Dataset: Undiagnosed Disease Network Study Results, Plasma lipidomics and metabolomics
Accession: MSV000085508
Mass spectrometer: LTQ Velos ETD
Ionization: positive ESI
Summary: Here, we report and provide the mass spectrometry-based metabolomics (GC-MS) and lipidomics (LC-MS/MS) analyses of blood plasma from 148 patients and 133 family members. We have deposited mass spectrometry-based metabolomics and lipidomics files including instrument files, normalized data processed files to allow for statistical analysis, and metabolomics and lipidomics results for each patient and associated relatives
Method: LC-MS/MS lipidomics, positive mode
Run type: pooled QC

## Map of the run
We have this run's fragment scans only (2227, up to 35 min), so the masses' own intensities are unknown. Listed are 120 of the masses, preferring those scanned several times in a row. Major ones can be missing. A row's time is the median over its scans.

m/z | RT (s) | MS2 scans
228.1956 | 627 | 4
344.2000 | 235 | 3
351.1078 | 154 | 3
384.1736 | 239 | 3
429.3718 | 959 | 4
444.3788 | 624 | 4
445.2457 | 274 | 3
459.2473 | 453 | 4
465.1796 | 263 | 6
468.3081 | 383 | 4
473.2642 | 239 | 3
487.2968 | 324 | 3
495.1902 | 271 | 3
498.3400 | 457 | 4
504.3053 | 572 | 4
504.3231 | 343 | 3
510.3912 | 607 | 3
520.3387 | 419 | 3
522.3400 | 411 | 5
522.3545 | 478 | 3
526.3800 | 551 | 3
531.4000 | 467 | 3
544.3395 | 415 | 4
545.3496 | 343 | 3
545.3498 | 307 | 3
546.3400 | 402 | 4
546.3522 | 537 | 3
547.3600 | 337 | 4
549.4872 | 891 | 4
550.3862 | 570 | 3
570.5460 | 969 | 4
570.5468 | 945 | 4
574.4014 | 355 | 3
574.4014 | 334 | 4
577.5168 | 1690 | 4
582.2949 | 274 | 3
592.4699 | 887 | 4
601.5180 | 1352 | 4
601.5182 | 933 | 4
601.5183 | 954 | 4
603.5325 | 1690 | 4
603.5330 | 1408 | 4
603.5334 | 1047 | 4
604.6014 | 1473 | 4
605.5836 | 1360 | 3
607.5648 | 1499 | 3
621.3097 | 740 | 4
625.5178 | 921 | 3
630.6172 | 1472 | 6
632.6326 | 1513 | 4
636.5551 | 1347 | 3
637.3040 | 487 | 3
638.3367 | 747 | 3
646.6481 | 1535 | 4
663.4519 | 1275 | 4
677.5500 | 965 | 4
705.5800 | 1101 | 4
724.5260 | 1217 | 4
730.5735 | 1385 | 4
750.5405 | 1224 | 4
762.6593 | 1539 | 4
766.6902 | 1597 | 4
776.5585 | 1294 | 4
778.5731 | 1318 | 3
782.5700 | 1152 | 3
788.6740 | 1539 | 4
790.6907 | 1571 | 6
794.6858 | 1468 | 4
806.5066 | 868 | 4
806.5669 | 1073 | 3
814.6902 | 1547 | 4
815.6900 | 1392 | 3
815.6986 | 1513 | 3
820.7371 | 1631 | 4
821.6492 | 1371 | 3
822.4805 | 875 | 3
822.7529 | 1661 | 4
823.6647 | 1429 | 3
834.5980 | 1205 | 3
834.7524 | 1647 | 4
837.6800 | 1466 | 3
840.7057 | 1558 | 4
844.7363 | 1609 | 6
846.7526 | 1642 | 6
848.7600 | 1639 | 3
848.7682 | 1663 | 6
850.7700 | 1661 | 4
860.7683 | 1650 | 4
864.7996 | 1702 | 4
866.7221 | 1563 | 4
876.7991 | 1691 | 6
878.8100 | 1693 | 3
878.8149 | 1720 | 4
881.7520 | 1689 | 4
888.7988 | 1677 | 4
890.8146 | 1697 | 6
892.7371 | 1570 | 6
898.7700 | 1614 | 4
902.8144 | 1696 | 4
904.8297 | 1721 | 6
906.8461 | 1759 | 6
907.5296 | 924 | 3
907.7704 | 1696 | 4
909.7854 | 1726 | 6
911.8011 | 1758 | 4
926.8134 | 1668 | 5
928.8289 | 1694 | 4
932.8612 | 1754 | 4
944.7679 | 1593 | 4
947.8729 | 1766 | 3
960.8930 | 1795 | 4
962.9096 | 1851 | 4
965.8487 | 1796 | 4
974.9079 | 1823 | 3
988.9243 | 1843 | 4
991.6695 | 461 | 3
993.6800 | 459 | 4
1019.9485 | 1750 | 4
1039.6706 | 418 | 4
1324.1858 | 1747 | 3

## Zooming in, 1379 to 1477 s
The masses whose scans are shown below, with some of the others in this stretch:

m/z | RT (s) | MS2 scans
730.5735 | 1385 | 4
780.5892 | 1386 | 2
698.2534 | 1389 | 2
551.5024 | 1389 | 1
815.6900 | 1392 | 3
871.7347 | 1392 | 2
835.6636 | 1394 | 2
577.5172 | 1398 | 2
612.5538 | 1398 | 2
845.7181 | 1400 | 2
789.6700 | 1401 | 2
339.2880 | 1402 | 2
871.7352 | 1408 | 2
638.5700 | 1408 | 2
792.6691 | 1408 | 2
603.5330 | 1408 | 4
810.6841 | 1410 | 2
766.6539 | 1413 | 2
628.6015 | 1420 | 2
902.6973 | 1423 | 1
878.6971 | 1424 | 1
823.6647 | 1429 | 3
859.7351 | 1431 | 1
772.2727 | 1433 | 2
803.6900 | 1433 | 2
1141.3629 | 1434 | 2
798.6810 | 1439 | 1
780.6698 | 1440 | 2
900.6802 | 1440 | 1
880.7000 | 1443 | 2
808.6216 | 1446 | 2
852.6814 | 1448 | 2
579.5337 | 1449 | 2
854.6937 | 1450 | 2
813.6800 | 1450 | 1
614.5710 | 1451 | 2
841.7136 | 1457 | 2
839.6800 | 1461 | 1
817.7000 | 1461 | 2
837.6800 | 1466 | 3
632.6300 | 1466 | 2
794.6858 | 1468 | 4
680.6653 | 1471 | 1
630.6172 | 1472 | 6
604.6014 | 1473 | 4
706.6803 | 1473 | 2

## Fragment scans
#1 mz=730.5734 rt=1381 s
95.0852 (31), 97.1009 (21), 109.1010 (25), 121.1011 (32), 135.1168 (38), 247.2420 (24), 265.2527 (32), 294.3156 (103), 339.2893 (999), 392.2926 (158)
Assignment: Composition C41H81NO7P+; not identified further.
Fragment ions: 392.2926 = C20H43NO4P+; 339.2893 = C21H39O3+; 294.3156 = C20H40N+

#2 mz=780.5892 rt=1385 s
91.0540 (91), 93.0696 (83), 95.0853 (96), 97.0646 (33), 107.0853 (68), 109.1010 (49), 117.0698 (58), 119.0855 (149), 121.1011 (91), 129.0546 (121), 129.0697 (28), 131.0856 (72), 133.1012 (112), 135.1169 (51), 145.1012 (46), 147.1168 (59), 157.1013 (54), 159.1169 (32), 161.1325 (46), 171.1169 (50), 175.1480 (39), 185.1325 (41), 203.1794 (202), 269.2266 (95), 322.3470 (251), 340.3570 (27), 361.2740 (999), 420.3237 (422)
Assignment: Composition C45H83NO7P+; not identified further.
Fragment ions: 420.3237 = C22H47NO4P+; 361.2740 = C23H37O3+; 322.3470 = C22H44N+; 269.2266 = C20H29+; 203.1794 = C15H23+; 185.1325 = C14H17+; 171.1169 = C13H15+; 161.1325 = C12H17+; 157.1013 = C12H13+; 147.1168 = C11H15+; 145.1012 = C11H13+; 135.1169 = C10H15+; 133.1012 = C10H13+; 131.0856 = C10H11+; 129.0546 = C6H9O3+; 121.1011 = C9H13+; 119.0855 = C9H11+; 117.0698 = C9H9+; 109.1010 = C8H13+; 107.0853 = C8H11+; 95.0853 = C7H11+; 93.0696 = C7H9+; 91.0540 = C7H7+

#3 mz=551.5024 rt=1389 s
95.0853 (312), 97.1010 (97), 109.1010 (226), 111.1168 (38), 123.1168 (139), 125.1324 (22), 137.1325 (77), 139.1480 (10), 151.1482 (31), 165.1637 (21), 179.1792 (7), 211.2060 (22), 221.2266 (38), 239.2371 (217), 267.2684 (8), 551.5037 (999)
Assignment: Composition C35H67O4+; not identified further. Class: Glycerolipids.
Fragment ions: 551.5037 = precursor; 239.2371 = C16H31O+; 221.2266 = C16H29+; 211.2060 = C14H27O+; 165.1637 = C12H21+; 151.1482 = C11H19+; 137.1325 = C10H17+; 125.1324 = C9H17+; 123.1168 = C9H15+; 111.1168 = C8H15+; 109.1010 = C8H13+; 97.1010 = C7H13+; 95.0853 = C7H11+

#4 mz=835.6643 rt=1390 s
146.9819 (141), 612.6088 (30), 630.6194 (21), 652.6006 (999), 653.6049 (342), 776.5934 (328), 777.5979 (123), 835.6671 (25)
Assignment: Likely formula C47H93N2O6P ([M+Na]+, ion C47H93N2NaO6P+).
Fragment ions: 835.6671 = precursor; 776.5934 = C44H84NNaO6P+ (loss of C3H9N); 146.9819 = C2H5NaO4P+

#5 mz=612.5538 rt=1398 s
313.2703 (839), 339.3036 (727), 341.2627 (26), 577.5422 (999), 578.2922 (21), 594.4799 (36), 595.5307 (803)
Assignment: Composition C37H74NO5+; not identified further. Class: Glycerolipids.
Fragment ions: 595.5307 = C37H71O5+ (loss of NH3)

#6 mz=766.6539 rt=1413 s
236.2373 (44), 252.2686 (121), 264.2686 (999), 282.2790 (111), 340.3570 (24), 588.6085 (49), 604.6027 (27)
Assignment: Likely formula C46H89NO8 ([M+H-H2O]+, ion C46H88NO7+).
Fragment ions: 588.6085 = C40H78NO+; 282.2790 = C18H36NO+; 264.2686 = C18H34N+; 252.2686 = C17H34N+; 236.2373 = C16H30N+

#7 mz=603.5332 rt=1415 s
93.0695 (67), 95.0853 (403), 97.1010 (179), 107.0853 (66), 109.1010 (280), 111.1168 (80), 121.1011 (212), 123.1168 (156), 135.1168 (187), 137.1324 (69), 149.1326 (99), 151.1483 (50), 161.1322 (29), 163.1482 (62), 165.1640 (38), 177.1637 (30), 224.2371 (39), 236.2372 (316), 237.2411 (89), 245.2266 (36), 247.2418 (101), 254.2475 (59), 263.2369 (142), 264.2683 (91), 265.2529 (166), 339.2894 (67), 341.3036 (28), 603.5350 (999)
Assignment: Likely formula C39H72O5 ([M+H-H2O]+, ion C39H71O4+).
Fragment ions: 603.5350 = precursor; 341.3036 = C21H41O3+; 339.2894 = C21H39O3+; 265.2529 = C18H33O+; 263.2369 = C18H31O+; 247.2418 = C18H31+; 245.2266 = C18H29+; 177.1637 = C13H21+; 165.1640 = C12H21+; 163.1482 = C12H19+; 161.1322 = C12H17+; 151.1483 = C11H19+; 149.1326 = C11H17+; 137.1324 = C10H17+; 135.1168 = C10H15+; 123.1168 = C9H15+; 121.1011 = C9H13+; 111.1168 = C8H15+; 109.1010 = C8H13+; 107.0853 = C8H11+; 97.1010 = C7H13+; 95.0853 = C7H11+; 93.0695 = C7H9+

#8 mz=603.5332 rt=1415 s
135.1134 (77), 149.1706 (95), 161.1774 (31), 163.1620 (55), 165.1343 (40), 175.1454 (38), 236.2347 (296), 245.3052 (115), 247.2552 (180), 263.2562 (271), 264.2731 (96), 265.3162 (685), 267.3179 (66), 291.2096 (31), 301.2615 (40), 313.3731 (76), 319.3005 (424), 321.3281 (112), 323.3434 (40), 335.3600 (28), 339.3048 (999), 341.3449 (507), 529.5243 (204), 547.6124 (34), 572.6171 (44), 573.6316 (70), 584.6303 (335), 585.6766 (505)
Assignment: Best ion formula, uncertain: C39H71O4+. Much of the strong signal is not assigned to this ion.

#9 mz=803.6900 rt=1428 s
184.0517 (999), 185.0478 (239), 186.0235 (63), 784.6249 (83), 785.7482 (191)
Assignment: Best ion formula, uncertain: C46H94N2O6P+. What was isolated is the M+2 isotope of that ion.

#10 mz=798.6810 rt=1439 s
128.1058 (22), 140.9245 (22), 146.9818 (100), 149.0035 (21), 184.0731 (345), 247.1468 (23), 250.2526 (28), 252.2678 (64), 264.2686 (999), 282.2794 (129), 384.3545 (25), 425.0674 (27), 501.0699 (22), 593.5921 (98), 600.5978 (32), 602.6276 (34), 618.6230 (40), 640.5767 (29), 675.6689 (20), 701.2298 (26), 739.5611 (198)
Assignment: hexosylceramide; HexCer 18:1;O2/23:0; C47H91NO8; [M+H]+. Double-bond positions are not determined.
Fragment ions: 282.2794 = C18H36NO+; 264.2686 = C18H34N+; 252.2678 = C17H34N+

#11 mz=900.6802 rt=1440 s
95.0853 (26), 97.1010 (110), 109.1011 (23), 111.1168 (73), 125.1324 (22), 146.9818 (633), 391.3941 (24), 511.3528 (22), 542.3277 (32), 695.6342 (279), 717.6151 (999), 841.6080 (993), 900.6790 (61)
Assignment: Likely formula C52H96NO7P ([M+Na]+, ion C52H96NNaO7P+).
Fragment ions: 900.6790 = precursor; 841.6080 = C49H87NaO7P+ (loss of C3H9N); 695.6342 = C47H83O3+; 146.9818 = C2H5NaO4P+; 111.1168 = C8H15+; 97.1010 = C7H13+

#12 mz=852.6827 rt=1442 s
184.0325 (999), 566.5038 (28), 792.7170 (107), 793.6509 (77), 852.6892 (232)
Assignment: Best ion formula, uncertain: C50H95NO7P+. This scan alone may not settle the call.

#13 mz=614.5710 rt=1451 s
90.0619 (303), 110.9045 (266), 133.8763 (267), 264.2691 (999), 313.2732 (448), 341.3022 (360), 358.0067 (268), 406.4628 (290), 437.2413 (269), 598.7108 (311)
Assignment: Best ion formula, uncertain: C37H76NO5+.

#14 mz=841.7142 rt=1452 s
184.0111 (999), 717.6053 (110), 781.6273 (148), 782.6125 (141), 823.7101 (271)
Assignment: Best ion formula, uncertain: C49H98N2O6P+. This scan alone may not settle the call.

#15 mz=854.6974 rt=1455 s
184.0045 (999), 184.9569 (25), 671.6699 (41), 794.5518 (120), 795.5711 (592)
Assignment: Best ion formula, uncertain: C50H97NO7P+. This scan alone may not settle the call.

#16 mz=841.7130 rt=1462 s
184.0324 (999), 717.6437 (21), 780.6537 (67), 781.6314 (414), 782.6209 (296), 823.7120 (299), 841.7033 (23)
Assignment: Best ion formula, uncertain: C49H98N2O6P+. This scan alone may not settle the call.

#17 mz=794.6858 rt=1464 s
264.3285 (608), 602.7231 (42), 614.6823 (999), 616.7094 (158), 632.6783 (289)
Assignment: Best ion formula, uncertain: C48H92NO7+. This scan alone may not settle the call.

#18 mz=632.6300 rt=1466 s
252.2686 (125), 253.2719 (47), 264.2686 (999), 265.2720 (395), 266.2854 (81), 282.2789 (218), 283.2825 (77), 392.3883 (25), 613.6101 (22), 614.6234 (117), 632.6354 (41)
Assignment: Cer 18:1;O2/24:0, C42H83NO3, [M+H-H2O]+; ceramide by its class-specific fragments.
Fragment ions: 632.6354 = precursor; 614.6234 = C42H80NO+ (loss of H2O); 282.2789 = C18H36NO+; 264.2686 = C18H34N+; 252.2686 = C17H34N+

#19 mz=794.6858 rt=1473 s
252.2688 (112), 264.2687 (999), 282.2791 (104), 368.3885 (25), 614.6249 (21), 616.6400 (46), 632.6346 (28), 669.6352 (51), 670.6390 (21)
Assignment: Likely formula C48H93NO8 ([M+H-H2O]+, ion C48H92NO7+). Class: Sphingolipids.
Fragment ions: 616.6400 = C42H82NO+; 282.2791 = C18H36NO+; 264.2687 = C18H34N+; 252.2688 = C17H34N+

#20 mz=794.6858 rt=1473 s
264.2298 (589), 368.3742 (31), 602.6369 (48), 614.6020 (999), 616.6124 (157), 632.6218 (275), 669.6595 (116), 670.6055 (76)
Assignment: Best ion formula, uncertain: C48H92NO7+. This scan alone may not settle the call.

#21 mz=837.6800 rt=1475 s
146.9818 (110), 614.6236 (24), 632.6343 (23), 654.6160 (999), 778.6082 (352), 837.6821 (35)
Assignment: Probably SM 42:1;O2, C47H95N2O6P, as [M+Na]+.
Fragment ions: 837.6821 = precursor; 778.6082 = C44H86NNaO6P+ (loss of C3H9N); 146.9818 = C2H5NaO4P+

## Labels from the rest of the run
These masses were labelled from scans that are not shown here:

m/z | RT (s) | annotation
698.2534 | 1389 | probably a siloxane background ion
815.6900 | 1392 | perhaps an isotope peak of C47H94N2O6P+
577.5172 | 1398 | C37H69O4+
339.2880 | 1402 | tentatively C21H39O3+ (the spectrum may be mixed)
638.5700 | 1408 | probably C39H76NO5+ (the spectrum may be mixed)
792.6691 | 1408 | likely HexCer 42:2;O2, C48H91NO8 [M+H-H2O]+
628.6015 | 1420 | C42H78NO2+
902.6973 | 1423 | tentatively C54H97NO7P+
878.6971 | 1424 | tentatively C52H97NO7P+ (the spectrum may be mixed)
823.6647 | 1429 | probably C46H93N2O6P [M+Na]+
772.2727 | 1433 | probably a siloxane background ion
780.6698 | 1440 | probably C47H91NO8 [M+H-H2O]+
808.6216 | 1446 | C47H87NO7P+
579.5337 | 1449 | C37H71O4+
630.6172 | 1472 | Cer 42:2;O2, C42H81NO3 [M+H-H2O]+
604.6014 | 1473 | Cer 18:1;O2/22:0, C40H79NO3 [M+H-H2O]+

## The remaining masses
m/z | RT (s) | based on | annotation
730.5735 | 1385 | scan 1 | C41H81NO7P+
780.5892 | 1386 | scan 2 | C45H83NO7P+
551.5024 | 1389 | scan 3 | C35H67O4+
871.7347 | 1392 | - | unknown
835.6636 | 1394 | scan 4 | probably C47H93N2O6P [M+Na]+
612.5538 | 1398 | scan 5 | C37H74NO5+
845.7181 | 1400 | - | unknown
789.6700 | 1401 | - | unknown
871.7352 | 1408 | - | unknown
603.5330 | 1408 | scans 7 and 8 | probably C39H72O5 [M+H-H2O]+
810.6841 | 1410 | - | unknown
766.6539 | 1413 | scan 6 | probably C46H89NO8 [M+H-H2O]+
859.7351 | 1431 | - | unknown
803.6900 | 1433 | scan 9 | perhaps an isotope peak of C46H94N2O6P+
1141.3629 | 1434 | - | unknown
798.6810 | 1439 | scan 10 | HexCer 18:1;O2/23:0, C47H91NO8 [M+H]+
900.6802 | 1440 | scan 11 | probably C52H96NO7P [M+Na]+
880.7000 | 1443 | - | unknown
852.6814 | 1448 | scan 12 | tentatively C50H95NO7P+
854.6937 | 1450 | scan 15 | tentatively C50H97NO7P+
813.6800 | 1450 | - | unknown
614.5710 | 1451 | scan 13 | tentatively C37H76NO5+
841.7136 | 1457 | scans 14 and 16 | tentatively C49H98N2O6P+
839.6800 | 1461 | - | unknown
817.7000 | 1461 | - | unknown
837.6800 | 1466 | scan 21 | likely SM 42:1;O2, C47H95N2O6P [M+Na]+
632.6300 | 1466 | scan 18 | Cer 18:1;O2/24:0, C42H83NO3 [M+H-H2O]+
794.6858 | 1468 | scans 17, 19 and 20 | probably C48H93NO8 [M+H-H2O]+
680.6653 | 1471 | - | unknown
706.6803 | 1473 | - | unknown